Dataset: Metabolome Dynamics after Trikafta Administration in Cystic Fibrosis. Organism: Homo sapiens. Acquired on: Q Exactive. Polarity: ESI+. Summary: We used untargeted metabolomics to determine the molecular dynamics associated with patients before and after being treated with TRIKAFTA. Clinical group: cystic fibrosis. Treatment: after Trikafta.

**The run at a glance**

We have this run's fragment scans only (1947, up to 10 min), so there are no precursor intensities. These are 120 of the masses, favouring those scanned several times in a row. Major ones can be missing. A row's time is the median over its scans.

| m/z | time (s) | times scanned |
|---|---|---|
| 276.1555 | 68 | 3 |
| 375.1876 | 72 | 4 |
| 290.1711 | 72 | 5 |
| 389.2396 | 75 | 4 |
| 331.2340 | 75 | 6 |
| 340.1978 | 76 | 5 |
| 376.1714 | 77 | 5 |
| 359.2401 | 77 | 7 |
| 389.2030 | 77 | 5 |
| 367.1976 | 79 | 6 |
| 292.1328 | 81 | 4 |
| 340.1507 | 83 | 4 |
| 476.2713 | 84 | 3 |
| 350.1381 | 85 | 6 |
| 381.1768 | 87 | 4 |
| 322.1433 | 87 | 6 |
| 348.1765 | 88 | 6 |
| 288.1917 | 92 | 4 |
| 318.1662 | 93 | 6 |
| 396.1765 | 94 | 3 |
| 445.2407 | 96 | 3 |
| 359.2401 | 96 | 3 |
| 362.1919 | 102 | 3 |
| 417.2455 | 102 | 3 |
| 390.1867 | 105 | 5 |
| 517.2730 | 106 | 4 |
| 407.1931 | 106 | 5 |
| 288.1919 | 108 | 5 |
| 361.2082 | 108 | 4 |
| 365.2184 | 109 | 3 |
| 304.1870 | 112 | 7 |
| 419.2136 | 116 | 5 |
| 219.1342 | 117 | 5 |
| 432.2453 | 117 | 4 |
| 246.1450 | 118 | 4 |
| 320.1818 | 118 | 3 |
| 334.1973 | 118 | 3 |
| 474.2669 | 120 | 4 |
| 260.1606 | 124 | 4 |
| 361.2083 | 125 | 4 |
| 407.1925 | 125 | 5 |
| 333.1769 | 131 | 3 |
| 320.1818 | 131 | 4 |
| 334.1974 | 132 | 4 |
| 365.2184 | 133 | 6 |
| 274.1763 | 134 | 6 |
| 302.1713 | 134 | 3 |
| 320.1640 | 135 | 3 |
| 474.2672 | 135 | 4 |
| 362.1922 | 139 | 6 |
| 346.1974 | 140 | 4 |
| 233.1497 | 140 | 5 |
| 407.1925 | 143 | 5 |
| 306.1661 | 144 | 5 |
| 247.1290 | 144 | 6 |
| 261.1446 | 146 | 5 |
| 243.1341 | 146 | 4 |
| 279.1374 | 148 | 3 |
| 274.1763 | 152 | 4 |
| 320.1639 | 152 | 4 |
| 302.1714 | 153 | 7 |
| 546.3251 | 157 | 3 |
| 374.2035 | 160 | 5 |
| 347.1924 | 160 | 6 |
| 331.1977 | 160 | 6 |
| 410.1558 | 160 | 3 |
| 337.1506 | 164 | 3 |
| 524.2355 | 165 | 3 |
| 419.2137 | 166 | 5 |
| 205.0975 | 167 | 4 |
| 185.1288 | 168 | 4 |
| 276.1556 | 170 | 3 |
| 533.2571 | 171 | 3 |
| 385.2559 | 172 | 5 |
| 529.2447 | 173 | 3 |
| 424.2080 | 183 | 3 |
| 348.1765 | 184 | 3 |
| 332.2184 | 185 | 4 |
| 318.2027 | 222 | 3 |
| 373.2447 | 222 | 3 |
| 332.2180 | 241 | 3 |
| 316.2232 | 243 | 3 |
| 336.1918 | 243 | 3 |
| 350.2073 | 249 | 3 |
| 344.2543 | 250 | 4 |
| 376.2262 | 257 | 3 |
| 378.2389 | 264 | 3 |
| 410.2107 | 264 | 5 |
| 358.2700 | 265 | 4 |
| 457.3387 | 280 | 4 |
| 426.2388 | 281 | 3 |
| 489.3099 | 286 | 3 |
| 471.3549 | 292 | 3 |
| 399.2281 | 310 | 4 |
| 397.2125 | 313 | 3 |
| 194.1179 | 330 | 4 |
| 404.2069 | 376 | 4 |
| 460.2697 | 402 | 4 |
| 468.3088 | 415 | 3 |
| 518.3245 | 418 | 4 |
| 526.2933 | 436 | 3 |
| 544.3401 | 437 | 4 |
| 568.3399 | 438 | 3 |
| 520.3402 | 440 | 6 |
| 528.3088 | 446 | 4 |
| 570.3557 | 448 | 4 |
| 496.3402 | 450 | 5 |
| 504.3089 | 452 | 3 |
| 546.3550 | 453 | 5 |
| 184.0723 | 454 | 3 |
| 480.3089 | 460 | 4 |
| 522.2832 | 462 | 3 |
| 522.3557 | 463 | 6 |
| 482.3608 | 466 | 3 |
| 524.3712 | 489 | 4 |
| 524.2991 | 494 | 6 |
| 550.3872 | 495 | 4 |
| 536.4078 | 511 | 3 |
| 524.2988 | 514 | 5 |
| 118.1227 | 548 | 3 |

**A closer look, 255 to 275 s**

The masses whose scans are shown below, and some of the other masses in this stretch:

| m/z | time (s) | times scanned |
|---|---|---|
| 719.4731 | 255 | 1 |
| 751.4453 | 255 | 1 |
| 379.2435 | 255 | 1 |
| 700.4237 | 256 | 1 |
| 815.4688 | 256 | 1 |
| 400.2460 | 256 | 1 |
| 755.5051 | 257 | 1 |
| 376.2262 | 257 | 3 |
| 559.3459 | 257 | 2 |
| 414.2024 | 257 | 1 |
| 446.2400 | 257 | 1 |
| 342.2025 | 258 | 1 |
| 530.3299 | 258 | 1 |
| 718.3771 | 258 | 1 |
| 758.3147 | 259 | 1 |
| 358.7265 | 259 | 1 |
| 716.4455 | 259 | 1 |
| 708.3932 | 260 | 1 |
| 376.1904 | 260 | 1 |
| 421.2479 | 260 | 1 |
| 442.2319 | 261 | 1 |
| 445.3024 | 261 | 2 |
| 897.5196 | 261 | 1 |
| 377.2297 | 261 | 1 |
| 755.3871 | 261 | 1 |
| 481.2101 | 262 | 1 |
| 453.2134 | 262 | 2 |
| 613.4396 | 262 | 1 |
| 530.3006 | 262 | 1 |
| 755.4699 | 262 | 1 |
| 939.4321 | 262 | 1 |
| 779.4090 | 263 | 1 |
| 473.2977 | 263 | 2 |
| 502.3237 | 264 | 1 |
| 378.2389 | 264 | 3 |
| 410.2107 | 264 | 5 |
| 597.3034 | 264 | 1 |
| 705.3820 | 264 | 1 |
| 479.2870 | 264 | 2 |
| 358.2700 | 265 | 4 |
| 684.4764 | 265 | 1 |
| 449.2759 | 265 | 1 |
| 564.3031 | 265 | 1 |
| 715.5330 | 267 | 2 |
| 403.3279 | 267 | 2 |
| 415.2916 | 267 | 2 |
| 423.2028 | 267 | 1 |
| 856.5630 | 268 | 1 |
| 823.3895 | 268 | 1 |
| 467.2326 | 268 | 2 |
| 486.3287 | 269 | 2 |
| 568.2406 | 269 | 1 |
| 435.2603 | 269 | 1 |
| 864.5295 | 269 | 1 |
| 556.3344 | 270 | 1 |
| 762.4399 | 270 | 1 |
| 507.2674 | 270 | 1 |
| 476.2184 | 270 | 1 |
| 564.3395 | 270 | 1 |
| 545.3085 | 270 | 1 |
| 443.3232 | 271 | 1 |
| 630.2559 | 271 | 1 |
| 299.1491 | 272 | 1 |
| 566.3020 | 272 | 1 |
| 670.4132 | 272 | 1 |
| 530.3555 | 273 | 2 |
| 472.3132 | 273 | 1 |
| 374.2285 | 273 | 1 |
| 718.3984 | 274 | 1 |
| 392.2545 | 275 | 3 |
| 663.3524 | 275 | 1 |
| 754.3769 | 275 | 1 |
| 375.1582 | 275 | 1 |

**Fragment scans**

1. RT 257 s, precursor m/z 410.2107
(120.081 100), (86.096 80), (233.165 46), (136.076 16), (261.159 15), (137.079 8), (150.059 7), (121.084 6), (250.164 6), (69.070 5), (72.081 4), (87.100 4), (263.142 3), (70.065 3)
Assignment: Likely formula C20H31N3O4S ([M+H]+, ion C20H32N3O4S+). Likely class: Polypeptides.
Assigned peaks: 69.070 C5H9+; 72.081 C4H10N+; 86.096 C5H12N+; 120.081 C8H10N+; 136.076 C8H10NO+; 150.059 C5H12NO2S+; 233.165 C14H21N2O+; 261.159 C15H21N2O2+
Ranked candidates for C20H31N3O4S [M+H]+: Leu-Phe-Met, CSCCC(NC(=O)C(Cc1ccccc1)NC(=O)C(N)CC(C)C)C(=O)O, p=6%; Ile-Phe-Met, CCC(C)C(N)C(=O)NC(Cc1ccccc1)C(=O)NC(CCSC)C(=O)O, p=6%; not listed, p=88%

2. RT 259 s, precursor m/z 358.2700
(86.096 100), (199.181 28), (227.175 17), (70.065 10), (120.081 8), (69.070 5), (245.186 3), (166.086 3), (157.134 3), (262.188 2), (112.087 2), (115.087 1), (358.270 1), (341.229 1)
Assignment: Likely formula C18H35N3O4 ([M+H]+, ion C18H36N3O4+).
Assigned peaks: 69.070 C5H9+; 70.065 C4H8N+; 86.096 C5H12N+; 120.081 C8H10N+; 199.181 C11H23N2O+; 227.175 C12H23N2O2+; 358.270 precursor
Ranked candidates for C18H35N3O4 [M+H]+: Leu-leu-leu, CC(C)CC(N)C(=O)NC(CC(C)C)C(=O)NC(CC(C)C)C(=O)O, p=15%; Ile-Ile-Ile, CCC(C)C(N)C(=O)NC(C(=O)NC(C(=O)O)C(C)CC)C(C)CC, p=4%; not listed, p=81%

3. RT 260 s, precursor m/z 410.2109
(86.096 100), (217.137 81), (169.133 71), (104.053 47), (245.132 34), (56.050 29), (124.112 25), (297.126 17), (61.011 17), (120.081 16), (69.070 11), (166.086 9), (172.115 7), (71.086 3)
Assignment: Tentatively Ile-Met-Phe, CCC(C)C(N)C(=O)NC(CCSC)C(=O)NC(Cc1ccccc1)C(=O)O or a related isomer (C20H31N3O4S, [M+H]+). Likely class: Polypeptides.
Assigned peaks: 56.050 C3H6N+; 61.011 C2H5S+; 69.070 C5H9+; 86.096 C5H12N+; 104.053 C4H10NS+; 120.081 C8H10N+; 124.112 C8H14N+; 166.086 C9H12NO2+; 169.133 C9H17N2O+; 172.115 C9H18NS+; 217.137 C10H21N2OS+; 297.126 C14H21N2O3S+
Ranked candidates for C20H31N3O4S [M+H]+: Ile-Met-Phe, CCC(C)C(N)C(=O)NC(CCSC)C(=O)NC(Cc1ccccc1)C(=O)O, p=12%; Leu-Met-Phe, CSCCC(NC(=O)C(N)CC(C)C)C(=O)NC(Cc1ccccc1)C(=O)O, p=7%; not listed, p=81%

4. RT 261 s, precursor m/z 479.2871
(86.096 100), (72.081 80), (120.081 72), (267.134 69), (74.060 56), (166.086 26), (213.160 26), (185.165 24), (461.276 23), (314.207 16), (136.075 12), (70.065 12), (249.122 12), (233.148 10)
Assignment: Likely formula C24H38N4O6 ([M+H]+, ion C24H39N4O6+). Likely class: Polypeptides.
Assigned peaks: 70.065 C4H8N+; 72.081 C4H10N+; 74.060 C3H8NO+; 86.096 C5H12N+; 120.081 C8H10N+; 136.075 C8H10NO+; 166.086 C9H12NO2+; 185.165 C10H21N2O+; 213.160 C11H21N2O2+; 249.122 C13H17N2O3+; 267.134 C13H19N2O4+; 314.207 C15H28N3O4+; 461.276 C24H37N4O5+

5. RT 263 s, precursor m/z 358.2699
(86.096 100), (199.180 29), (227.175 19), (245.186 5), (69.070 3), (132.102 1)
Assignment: Likely formula C18H35N3O4 ([M+H]+, ion C18H36N3O4+).
Assigned peaks: 86.096 C5H12N+; 199.180 C11H23N2O+; 227.175 C12H23N2O2+; 245.186 C12H25N2O3+
Ranked candidates for C18H35N3O4 [M+H]+: Leu-leu-leu, CC(C)CC(N)C(=O)NC(CC(C)C)C(=O)NC(CC(C)C)C(=O)O, p=15%; Ile-Ile-Ile, CCC(C)C(N)C(=O)NC(C(=O)NC(C(=O)O)C(C)CC)C(C)CC, p=4%; not listed, p=81%

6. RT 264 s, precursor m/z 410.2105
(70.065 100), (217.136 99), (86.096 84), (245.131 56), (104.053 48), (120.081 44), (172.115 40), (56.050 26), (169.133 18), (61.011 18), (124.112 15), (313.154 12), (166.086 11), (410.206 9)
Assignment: Likely formula C20H31N3O4S ([M+H]+, ion C20H32N3O4S+). Likely class: Polypeptides.
Assigned peaks: 56.050 C3H6N+; 61.011 C2H5S+; 70.065 C4H8N+; 86.096 C5H12N+; 104.053 C4H10NS+; 120.081 C8H10N+; 124.112 C8H14N+; 166.086 C9H12NO2+; 169.133 C9H17N2O+; 172.115 C9H18NS+; 217.136 C10H21N2OS+; 313.154 C18H21N2O3+; 410.206 precursor
Ranked candidates for C20H31N3O4S [M+H]+: Met-Ile-Phe, CCC(C)C(NC(=O)C(N)CCSC)C(=O)NC(Cc1ccccc1)C(=O)O, p=45%; Met-Leu-Phe acetate salt, CSCCC(N)C(=O)NC(CC(C)C)C(=O)NC(Cc1ccccc1)C(=O)O, p=20%; not listed, p=35%

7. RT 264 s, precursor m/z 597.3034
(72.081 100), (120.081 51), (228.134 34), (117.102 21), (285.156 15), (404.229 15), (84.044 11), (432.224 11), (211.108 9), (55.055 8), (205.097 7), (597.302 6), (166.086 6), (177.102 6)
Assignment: Tentative composition C30H41N6O7+.
Assigned peaks: 55.055 C4H7+; 72.081 C4H10N+; 84.044 C4H6NO+; 117.102 C5H13N2O+; 120.081 C8H10N+; 166.086 C9H12NO2+; 177.102 C10H13N2O+; 205.097 C11H13N2O2+; 211.108 C10H15N2O3+; 228.134 C10H18N3O3+; 285.156 C12H21N4O4+; 404.229 C20H30N5O4+; 432.224 C21H30N5O5+; 597.302 precursor

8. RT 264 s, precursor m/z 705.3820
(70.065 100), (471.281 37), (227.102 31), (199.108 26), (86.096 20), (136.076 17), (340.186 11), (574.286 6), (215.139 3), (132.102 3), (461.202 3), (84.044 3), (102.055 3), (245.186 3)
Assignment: Tentative composition C34H53N6O10+.
Assigned peaks: 70.065 C4H8N+; 86.096 C5H12N+; 136.076 C8H10NO+; 199.108 C9H15N2O3+; 227.102 C10H15N2O4+; 340.186 C16H26N3O5+; 471.281 C22H39N4O7+; 574.286 C28H40N5O8+

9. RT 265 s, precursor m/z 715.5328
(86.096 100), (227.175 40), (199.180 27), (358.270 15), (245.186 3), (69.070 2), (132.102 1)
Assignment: Appears at about the same time as scan 2, and together they fit one molecule, C18H35N3O4, as [M+H]+ there and [2M+H]+ here. So this ion is probably C36H71N6O8+.
Assigned peaks: 86.096 C5H12N+; 199.180 C11H23N2O+; 227.175 C12H23N2O2+; 358.270 C18H36N3O4+

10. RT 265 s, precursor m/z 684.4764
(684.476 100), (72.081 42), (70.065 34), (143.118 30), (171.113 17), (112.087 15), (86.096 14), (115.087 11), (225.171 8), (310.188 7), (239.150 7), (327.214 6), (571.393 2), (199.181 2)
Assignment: By mass alone: 171.113 C8H15N2O2+, 143.118 C7H15N2O+, 115.087 C5H11N2O+, 112.087 C5H10N3+, 86.096 C5H12N+, 72.081 C4H10N+, 70.065 C4H8N+. Often a marker: 86.096 (leucine or isoleucine immonium), 70.065 (proline immonium); isomers are possible.

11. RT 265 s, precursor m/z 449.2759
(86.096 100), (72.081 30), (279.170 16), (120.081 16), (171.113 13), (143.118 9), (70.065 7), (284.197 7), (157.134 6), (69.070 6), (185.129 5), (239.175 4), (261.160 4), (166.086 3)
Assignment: Likely formula C23H36N4O5 ([M+H]+, ion C23H37N4O5+). Likely class: Polypeptides.
Assigned peaks: 69.070 C5H9+; 70.065 C4H8N+; 72.081 C4H10N+; 86.096 C5H12N+; 120.081 C8H10N+; 143.118 C7H15N2O+; 157.134 C8H17N2O+; 171.113 C8H15N2O2+; 185.129 C9H17N2O2+; 239.175 C13H23N2O2+; 279.170 C15H23N2O3+; 284.197 C14H26N3O3+

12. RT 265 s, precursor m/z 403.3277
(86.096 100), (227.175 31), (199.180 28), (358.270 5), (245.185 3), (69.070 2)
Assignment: Likely formula C20H39N3O4 ([M+NH4]+, ion C20H43N4O4+).
Assigned peaks: 86.096 C5H12N+; 199.180 C11H23N2O+; 227.175 C12H23N2O2+; 358.270 C18H36N3O4+

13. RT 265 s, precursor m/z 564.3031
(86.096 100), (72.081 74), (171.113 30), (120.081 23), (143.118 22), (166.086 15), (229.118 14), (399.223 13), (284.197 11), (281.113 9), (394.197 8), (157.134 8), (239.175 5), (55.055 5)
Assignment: Likely formula C27H41N5O8 ([M+H]+, ion C27H42N5O8+).
Assigned peaks: 55.055 C4H7+; 72.081 C4H10N+; 86.096 C5H12N+; 120.081 C8H10N+; 143.118 C7H15N2O+; 157.134 C8H17N2O+; 166.086 C9H12NO2+; 171.113 C8H15N2O2+; 229.118 C10H17N2O4+; 239.175 C13H23N2O2+; 281.113 C13H17N2O5+; 284.197 C14H26N3O3+; 394.197 C19H28N3O6+; 399.223 C18H31N4O6+

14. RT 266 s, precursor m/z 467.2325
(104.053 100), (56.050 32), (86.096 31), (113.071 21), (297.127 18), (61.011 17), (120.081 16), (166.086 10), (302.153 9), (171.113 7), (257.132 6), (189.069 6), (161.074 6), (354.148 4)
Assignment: Likely formula C22H34N4O5S ([M+H]+, ion C22H35N4O5S+).
Assigned peaks: 56.050 C3H6N+; 61.011 C2H5S+; 86.096 C5H12N+; 104.053 C4H10NS+; 113.071 C5H9N2O+; 120.081 C8H10N+; 161.074 C6H13N2OS+; 166.086 C9H12NO2+; 171.113 C8H15N2O2+; 297.127 C14H21N2O3S+

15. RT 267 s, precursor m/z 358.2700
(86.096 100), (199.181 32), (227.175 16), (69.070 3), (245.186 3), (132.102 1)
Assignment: Likely formula C18H35N3O4 ([M+H]+, ion C18H36N3O4+).
Assigned peaks: 86.096 C5H12N+; 199.181 C11H23N2O+; 227.175 C12H23N2O2+
Ranked candidates for C18H35N3O4 [M+H]+: Leu-leu-leu, CC(C)CC(N)C(=O)NC(CC(C)C)C(=O)NC(CC(C)C)C(=O)O, p=15%; Ile-Ile-Ile, CCC(C)C(N)C(=O)NC(C(=O)NC(C(=O)O)C(C)CC)C(C)CC, p=4%; not listed, p=81%

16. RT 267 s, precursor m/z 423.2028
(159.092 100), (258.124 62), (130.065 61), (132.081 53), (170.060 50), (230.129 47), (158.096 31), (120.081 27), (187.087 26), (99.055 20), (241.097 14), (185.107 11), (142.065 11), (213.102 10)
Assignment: Tentatively CC(NC(=O)C(N)Cc1c[nH]c2ccccc12)C(=O)NC(Cc1ccccc1)C(=O)O or a related isomer (C23H26N4O4, [M+H]+).
Assigned peaks: 99.055 C4H7N2O+; 120.081 C8H10N+; 130.065 C9H8N+; 132.081 C9H10N+; 142.065 C10H8N+; 158.096 C11H12N+; 159.092 C10H11N2+; 170.060 C11H8NO+; 185.107 C12H13N2+; 187.087 C11H11N2O+; 213.102 C13H13N2O+; 230.129 C13H16N3O+; 241.097 C14H13N2O2+; 258.124 C14H16N3O2+

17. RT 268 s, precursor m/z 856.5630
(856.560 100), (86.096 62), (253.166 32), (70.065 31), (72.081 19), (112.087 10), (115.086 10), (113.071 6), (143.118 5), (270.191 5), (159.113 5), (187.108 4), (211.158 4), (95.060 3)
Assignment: By mass alone: 159.113 C7H15N2O2+, 143.118 C7H15N2O+, 115.086 C5H11N2O+, 113.071 C5H9N2O+, 112.087 C5H10N3+, 95.060 C5H7N2+, 86.096 C5H12N+, 72.081 C4H10N+, 70.065 C4H8N+. Often a marker: 86.096 (leucine or isoleucine immonium), 70.065 (proline immonium); isomers are possible.

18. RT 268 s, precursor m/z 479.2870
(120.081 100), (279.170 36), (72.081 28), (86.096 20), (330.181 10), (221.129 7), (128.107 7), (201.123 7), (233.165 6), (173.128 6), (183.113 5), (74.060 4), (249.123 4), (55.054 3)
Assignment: Likely formula C24H38N4O6 ([M+H]+, ion C24H39N4O6+). Likely class: Polypeptides.
Assigned peaks: 72.081 C4H10N+; 74.060 C3H8NO+; 86.096 C5H12N+; 120.081 C8H10N+; 128.107 C7H14NO+; 173.128 C8H17N2O2+; 183.113 C9H15N2O2+; 201.123 C9H17N2O3+; 221.129 C12H17N2O2+; 233.165 C14H21N2O+; 279.170 C15H23N2O3+; 330.181 C18H24N3O3+

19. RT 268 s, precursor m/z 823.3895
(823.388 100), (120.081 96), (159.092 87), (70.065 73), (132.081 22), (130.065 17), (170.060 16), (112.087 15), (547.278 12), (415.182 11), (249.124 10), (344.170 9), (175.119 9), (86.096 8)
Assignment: Likely formula C42H50N10O8 ([M+H]+, ion C42H51N10O8+).
Assigned peaks: 70.065 C4H8N+; 86.096 C5H12N+; 112.087 C5H10N3+; 120.081 C8H10N+; 130.065 C9H8N+; 132.081 C9H10N+; 159.092 C10H11N2+; 170.060 C11H8NO+; 175.119 C6H15N4O2+; 249.124 C13H17N2O3+; 344.170 C16H26NO7+; 823.388 precursor
Ranked candidates for C42H50N10O8 [M+H]+: N=C(N)NCCCC(NC(=O)C(Cc1c[nH]c2ccccc12)NC(=O)C(Cc1c[nH]c2ccccc12)NC(=O)C(Cc1ccccc1)NC(=O)CCC(N)C(=O)O)C(=O)O (in silico), p=5%; N=C(N)NCCCC(NC(=O)C(Cc1c[nH]c2ccccc12)NC(=O)C(N)Cc1ccccc1)C(=O)NC(CCC(=O)O)C(=O)NC(Cc1c[nH]c2ccccc12)C(=O)O (in silico), p=5%; not listed, p=90%

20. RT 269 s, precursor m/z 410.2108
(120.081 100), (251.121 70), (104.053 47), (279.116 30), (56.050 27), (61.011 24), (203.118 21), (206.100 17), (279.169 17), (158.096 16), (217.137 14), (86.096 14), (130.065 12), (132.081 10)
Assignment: Likely formula C20H31N3O4S ([M+H]+, ion C20H32N3O4S+).
Assigned peaks: 56.050 C3H6N+; 61.011 C2H5S+; 86.096 C5H12N+; 104.053 C4H10NS+; 120.081 C8H10N+; 130.065 C9H8N+; 132.081 C9H10N+; 158.096 C11H12N+; 203.118 C12H15N2O+; 206.100 C12H16NS+; 217.137 C10H21N2OS+; 251.121 C13H19N2OS+; 279.116 C14H19N2O2S+

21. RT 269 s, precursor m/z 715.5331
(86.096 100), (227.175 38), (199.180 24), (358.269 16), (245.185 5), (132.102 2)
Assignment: Comes out with scan 2, and the two masses fit one molecule, C18H35N3O4, as [M+H]+ there and [2M+H]+ here. The ion is then C36H71N6O8+.
Assigned peaks: 86.096 C5H12N+; 199.180 C11H23N2O+; 227.175 C12H23N2O2+; 245.185 C12H25N2O3+; 358.269 C18H36N3O4+

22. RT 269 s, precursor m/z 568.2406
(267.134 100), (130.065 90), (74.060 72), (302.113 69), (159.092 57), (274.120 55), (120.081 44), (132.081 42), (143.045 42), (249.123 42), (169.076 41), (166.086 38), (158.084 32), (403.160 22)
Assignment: Likely formula C28H33N5O8 ([M+H]+, ion C28H34N5O8+). Likely class: Polypeptides.
Assigned peaks: 74.060 C3H8NO+; 120.081 C8H10N+; 130.065 C9H8N+; 132.081 C9H10N+; 143.045 C5H7N2O3+; 158.084 C10H10N2+•; 159.092 C10H11N2+; 166.086 C9H12NO2+; 169.076 C11H9N2+; 249.123 C13H17N2O3+; 267.134 C13H19N2O4+; 302.113 C15H16N3O4+; 403.160 C19H23N4O6+
Ranked candidates for C28H33N5O8 [M+H]+: CC(O)C(NC(=O)C(Cc1c[nH]c2ccccc12)NC(=O)C(N)CC(=O)O)C(=O)NC(Cc1ccccc1)C(=O)O (in silico), p=21%; not listed, p=79%

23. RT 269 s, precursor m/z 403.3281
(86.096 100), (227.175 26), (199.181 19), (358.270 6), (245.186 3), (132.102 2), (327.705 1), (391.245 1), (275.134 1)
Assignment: Likely formula C20H39N3O4 ([M+NH4]+, ion C20H43N4O4+). Likely class: Polypeptides.
Assigned peaks: 86.096 C5H12N+; 199.181 C11H23N2O+; 227.175 C12H23N2O2+; 358.270 C18H36N3O4+

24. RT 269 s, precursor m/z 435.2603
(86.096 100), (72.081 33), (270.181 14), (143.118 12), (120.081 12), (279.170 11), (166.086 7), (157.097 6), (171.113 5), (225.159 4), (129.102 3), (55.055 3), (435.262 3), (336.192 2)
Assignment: Likely formula C22H34N4O5 ([M+H]+, ion C22H35N4O5+). Likely class: Polypeptides.
Assigned peaks: 72.081 C4H10N+; 86.096 C5H12N+; 120.081 C8H10N+; 143.118 C7H15N2O+; 157.097 C7H13N2O2+; 166.086 C9H12NO2+; 171.113 C8H15N2O2+; 225.159 C12H21N2O2+; 270.181 C13H24N3O3+; 279.170 C15H23N2O3+; 435.262 precursor
Ranked candidates for C22H34N4O5 [M+H]+: CC(C)CC(NC(=O)CNC(=O)C(N)C(C)C)C(=O)NC(Cc1ccccc1)C(=O)O (in silico), p=14%; not listed, p=86%

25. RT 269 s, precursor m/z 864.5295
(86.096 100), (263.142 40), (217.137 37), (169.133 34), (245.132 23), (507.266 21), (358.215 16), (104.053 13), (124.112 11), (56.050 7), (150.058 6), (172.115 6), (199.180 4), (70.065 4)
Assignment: By mass alone: 169.133 C9H17N2O+, 124.112 C8H14N+, 86.096 C5H12N+, 56.050 C3H6N+. Often a marker: 86.096 (leucine or isoleucine immonium); isomers are possible.

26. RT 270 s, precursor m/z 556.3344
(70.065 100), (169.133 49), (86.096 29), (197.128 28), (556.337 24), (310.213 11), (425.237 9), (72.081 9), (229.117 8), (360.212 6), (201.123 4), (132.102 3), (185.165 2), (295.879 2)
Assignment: Likely formula C26H45N5O8 ([M+H]+, ion C26H46N5O8+). This scan alone may not settle the call.
Assigned peaks: 70.065 C4H8N+; 72.081 C4H10N+; 86.096 C5H12N+; 169.133 C9H17N2O+; 197.128 C10H17N2O2+; 229.117 C10H17N2O4+; 310.213 C16H28N3O3+; 360.212 C16H30N3O6+; 556.337 precursor

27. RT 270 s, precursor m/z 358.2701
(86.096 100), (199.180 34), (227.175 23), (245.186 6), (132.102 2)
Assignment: Likely formula C18H35N3O4 ([M+H]+, ion C18H36N3O4+).
Assigned peaks: 86.096 C5H12N+; 199.180 C11H23N2O+; 227.175 C12H23N2O2+; 245.186 C12H25N2O3+
Ranked candidates for C18H35N3O4 [M+H]+: Leu-leu-leu, CC(C)CC(N)C(=O)NC(CC(C)C)C(=O)NC(CC(C)C)C(=O)O, p=15%; Ile-Ile-Ile, CCC(C)C(N)C(=O)NC(C(=O)NC(C(=O)O)C(C)CC)C(C)CC, p=4%; not listed, p=81%

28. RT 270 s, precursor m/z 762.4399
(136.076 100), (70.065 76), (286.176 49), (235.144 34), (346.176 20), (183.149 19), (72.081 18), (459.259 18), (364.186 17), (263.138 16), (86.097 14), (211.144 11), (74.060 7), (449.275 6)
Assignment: Likely formula C37H59N7O10 ([M+H]+, ion C37H60N7O10+).
Assigned peaks: 70.065 C4H8N+; 72.081 C4H10N+; 74.060 C3H8NO+; 86.097 C5H12N+; 136.076 C8H10NO+; 183.149 C10H19N2O+; 211.144 C11H19N2O2+; 235.144 C13H19N2O2+; 263.138 C14H19N2O3+; 286.176 C13H24N3O4+; 346.176 C18H24N3O4+; 364.186 C18H26N3O5+

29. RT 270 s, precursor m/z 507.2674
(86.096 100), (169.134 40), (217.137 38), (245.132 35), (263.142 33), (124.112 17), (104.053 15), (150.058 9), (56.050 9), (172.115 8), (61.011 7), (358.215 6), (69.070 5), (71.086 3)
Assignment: Likely formula C22H42N4O5S2 ([M+H]+, ion C22H43N4O5S2+).
Assigned peaks: 56.050 C3H6N+; 61.011 C2H5S+; 69.070 C5H9+; 86.096 C5H12N+; 104.053 C4H10NS+; 124.112 C8H14N+; 150.058 C5H12NO2S+; 169.134 C9H17N2O+; 172.115 C9H18NS+; 217.137 C10H21N2OS+; 358.215 C17H32N3O3S+

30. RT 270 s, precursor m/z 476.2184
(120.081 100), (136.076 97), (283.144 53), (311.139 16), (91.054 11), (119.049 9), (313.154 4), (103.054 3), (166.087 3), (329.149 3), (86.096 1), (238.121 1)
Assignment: Likely formula C27H29N3O5 ([M+H]+, ion C27H30N3O5+).
Assigned peaks: 91.054 C7H7+; 119.049 C8H7O+; 120.081 C8H10N+; 136.076 C8H10NO+; 283.144 C17H19N2O2+; 311.139 C18H19N2O3+
Ranked candidates for C27H29N3O5 [M+H]+: Phe-Tyr-Phe, NC(Cc1ccccc1)C(=O)NC(Cc1ccc(O)cc1)C(=O)NC(Cc1ccccc1)C(=O)O, p=49%; Tyr-Phe-Phe, NC(Cc1ccc(O)cc1)C(=O)NC(Cc1ccccc1)C(=O)NC(Cc1ccccc1)C(=O)O, p=13%; Phe-Phe-Tyr, NC(Cc1ccccc1)C(=O)NC(Cc1ccccc1)C(=O)NC(Cc1ccc(O)cc1)C(=O)O, p=11%; not listed, p=27%

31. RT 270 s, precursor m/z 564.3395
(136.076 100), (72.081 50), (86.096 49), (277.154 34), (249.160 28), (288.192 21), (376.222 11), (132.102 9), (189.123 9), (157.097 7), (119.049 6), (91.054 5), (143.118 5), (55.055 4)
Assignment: Likely formula C28H45N5O7 ([M+H]+, ion C28H46N5O7+).
Assigned peaks: 55.055 C4H7+; 72.081 C4H10N+; 86.096 C5H12N+; 91.054 C7H7+; 119.049 C8H7O+; 132.102 C6H14NO2+; 136.076 C8H10NO+; 143.118 C7H15N2O+; 157.097 C7H13N2O2+; 189.123 C8H17N2O3+; 249.160 C14H21N2O2+; 277.154 C15H21N2O3+; 288.192 C13H26N3O4+; 376.222 C20H30N3O4+

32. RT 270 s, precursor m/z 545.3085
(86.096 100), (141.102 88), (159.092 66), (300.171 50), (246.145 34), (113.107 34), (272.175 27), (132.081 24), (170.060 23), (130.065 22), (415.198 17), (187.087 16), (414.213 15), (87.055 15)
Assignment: Likely formula C27H40N6O6 ([M+H]+, ion C27H41N6O6+).
Assigned peaks: 86.096 C5H12N+; 87.055 C3H7N2O+; 113.107 C6H13N2+; 130.065 C9H8N+; 132.081 C9H10N+; 141.102 C7H13N2O+; 159.092 C10H11N2+; 170.060 C11H8NO+; 187.087 C11H11N2O+; 246.145 C10H20N3O4+; 272.175 C16H22N3O+; 300.171 C17H22N3O2+; 414.213 C21H28N5O4+; 415.198 C21H27N4O5+
Ranked candidates for C27H40N6O6 [M+H]+: CCC(C)C(N)C(=O)NC(Cc1c[nH]c2ccccc12)C(=O)NC(CC(N)=O)C(=O)NC(CC(C)C)C(=O)O (in silico), p=5%; CCC(C)C(N)C(=O)NC(Cc1c[nH]c2ccccc12)C(=O)NC(CC(N)=O)C(=O)NC(C(=O)O)C(C)CC (in silico), p=5%; not listed, p=90%

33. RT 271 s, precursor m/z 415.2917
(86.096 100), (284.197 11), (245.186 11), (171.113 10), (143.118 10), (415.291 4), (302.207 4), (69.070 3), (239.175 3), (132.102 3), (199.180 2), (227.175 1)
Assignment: Likely formula C20H38N4O5 ([M+H]+, ion C20H39N4O5+). Likely class: Polypeptides.
Assigned peaks: 86.096 C5H12N+; 143.118 C7H15N2O+; 171.113 C8H15N2O2+; 245.186 C12H25N2O3+; 284.197 C14H26N3O3+; 415.291 precursor

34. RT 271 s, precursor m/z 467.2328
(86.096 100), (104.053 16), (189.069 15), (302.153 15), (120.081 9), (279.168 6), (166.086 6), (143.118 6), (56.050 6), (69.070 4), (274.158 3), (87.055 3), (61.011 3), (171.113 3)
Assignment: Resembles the [M+H]+ spectrum of 2-[(2R)-2-[(2R)-2-formamido-4-(methylsulfanyl)butanamido]-4-methylpentanamido]-3-phenylpropanoic acid (CSCCC(NC=O)C(=O)NC(CC(C)C)C(=O)NC(Cc1ccccc1)C(=O)O, m/z 438.2057); the precursor differs by +CH3N. (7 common, 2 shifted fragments) Formula C22H34N4O5S, [M+H]+. The formula is firmer than the structure.
Assigned peaks: 56.050 C3H6N+; 61.011 C2H5S+; 86.096 C5H12N+; 104.053 C4H10NS+; 120.081 C8H10N+; 166.086 C9H12NO2+; 302.153 C13H24N3O3S+

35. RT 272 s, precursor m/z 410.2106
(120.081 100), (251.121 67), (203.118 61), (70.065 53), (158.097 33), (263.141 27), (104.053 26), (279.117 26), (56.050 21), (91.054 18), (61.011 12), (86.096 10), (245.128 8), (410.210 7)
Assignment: Likely formula C20H31N3O4S ([M+H]+, ion C20H32N3O4S+). Likely class: Polypeptides.
Assigned peaks: 56.050 C3H6N+; 61.011 C2H5S+; 70.065 C4H8N+; 86.096 C5H12N+; 91.054 C7H7+; 104.053 C4H10NS+; 120.081 C8H10N+; 158.097 C11H12N+; 203.118 C12H15N2O+; 245.128 C14H17N2O2+; 251.121 C13H19N2OS+; 279.117 C14H19N2O2S+; 410.210 precursor

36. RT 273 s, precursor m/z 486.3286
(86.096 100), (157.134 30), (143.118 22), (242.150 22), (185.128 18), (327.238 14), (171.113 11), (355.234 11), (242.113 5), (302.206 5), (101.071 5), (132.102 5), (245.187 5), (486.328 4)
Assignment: Likely formula C23H43N5O6 ([M+H]+, ion C23H44N5O6+).
Assigned peaks: 86.096 C5H12N+; 101.071 C4H9N2O+; 132.102 C6H14NO2+; 143.118 C7H15N2O+; 157.134 C8H17N2O+; 171.113 C8H15N2O2+; 185.128 C9H17N2O2+; 242.113 C10H16N3O4+; 242.150 C11H20N3O3+; 245.187 C12H25N2O3+; 327.238 C16H31N4O3+; 355.234 C17H31N4O4+; 486.328 precursor

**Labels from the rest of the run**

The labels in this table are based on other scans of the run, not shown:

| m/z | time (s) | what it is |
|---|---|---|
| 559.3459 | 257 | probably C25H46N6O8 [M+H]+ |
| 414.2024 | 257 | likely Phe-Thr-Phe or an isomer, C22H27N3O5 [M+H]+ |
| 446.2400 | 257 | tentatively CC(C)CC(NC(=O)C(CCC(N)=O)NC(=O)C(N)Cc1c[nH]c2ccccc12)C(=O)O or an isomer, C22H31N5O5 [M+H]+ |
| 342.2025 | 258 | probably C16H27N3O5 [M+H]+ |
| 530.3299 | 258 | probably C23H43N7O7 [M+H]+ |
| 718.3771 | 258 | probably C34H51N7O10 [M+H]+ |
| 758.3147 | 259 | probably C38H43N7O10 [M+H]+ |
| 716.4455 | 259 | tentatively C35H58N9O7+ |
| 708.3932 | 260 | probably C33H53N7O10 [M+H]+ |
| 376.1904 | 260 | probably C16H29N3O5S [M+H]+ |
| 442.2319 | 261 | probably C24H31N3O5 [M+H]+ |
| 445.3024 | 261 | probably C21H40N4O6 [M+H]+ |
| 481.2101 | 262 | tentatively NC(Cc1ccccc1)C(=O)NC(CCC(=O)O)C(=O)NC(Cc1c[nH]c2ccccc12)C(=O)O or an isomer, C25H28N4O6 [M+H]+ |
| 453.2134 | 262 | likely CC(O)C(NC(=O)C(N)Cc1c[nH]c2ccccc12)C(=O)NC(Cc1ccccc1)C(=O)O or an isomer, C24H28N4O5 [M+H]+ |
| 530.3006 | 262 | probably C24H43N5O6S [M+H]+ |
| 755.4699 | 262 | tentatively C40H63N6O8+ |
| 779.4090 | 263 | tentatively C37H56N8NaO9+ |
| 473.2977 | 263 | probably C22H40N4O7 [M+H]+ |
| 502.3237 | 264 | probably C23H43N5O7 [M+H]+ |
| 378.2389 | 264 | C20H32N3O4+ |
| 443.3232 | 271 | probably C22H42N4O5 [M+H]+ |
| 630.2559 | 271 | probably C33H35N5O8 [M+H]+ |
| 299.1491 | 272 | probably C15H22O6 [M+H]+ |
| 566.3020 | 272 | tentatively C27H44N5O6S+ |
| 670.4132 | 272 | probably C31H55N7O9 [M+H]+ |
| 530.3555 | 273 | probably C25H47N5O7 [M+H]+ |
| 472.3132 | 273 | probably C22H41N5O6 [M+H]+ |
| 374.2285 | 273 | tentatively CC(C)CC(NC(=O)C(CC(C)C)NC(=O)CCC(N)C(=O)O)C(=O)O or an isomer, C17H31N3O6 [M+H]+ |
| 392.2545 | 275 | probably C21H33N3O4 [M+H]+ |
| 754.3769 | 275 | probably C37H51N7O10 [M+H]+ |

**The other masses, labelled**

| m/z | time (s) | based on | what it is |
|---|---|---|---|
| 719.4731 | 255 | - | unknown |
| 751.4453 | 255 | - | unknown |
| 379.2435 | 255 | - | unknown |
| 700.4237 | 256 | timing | probably [2M+NH4]+ of the molecule that gives 342.2025 (C16H27N3O5) |
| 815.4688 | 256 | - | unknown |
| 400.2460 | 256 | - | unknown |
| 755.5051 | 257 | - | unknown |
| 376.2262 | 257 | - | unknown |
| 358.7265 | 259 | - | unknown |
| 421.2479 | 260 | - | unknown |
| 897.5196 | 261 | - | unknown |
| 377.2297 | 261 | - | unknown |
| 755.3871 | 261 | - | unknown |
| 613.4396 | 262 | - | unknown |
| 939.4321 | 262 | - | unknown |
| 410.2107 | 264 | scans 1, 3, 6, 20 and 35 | tentatively Ile-Met-Phe or an isomer, C20H31N3O4S [M+H]+ |
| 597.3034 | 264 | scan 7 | tentatively C30H41N6O7+ |
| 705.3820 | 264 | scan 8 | tentatively C34H53N6O10+ |
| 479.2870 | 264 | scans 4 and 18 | probably C24H38N4O6 [M+H]+ |
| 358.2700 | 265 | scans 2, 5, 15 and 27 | probably C18H35N3O4 [M+H]+ |
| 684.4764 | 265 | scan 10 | unknown |
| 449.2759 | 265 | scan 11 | probably C23H36N4O5 [M+H]+ |
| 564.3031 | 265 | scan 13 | probably C27H41N5O8 [M+H]+ |
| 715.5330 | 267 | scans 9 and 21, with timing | probably [2M+H]+ of the molecule that gives 358.2700 (C18H35N3O4) |
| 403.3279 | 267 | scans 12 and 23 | probably C20H39N3O4 [M+NH4]+ |
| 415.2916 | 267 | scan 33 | probably C20H38N4O5 [M+H]+ |
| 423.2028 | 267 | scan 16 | tentatively CC(NC(=O)C(N)Cc1c[nH]c2ccccc12)C(=O)NC(Cc1ccccc1)C(=O)O or an isomer, C23H26N4O4 [M+H]+ |
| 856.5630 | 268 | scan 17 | unknown |
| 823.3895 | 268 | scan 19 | probably C42H50N10O8 [M+H]+ |
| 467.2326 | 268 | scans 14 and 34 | probably C22H34N4O5S [M+H]+ |
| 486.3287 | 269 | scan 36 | probably C23H43N5O6 [M+H]+ |
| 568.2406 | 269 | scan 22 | probably C28H33N5O8 [M+H]+ |
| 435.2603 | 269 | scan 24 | probably C22H34N4O5 [M+H]+ |
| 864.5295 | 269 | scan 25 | unknown |
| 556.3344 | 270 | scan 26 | probably C26H45N5O8 [M+H]+ |
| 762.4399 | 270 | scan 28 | probably C37H59N7O10 [M+H]+ |
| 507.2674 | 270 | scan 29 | probably C22H42N4O5S2 [M+H]+ |
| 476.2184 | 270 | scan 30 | probably C27H29N3O5 [M+H]+ |
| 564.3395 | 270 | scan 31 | probably C28H45N5O7 [M+H]+ |
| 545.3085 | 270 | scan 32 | probably C27H40N6O6 [M+H]+ |
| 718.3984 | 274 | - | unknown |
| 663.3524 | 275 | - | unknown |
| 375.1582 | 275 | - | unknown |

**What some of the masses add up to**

- At 258 s, 2 masses probably come from one molecule, C16H27N3O5: 342.2025 [M+H]+ and 700.4237 [2M+NH4]+.
- At 265 s, 2 masses probably come from one molecule, C18H35N3O4: 358.2700 [M+H]+ and 715.5330 [2M+H]+.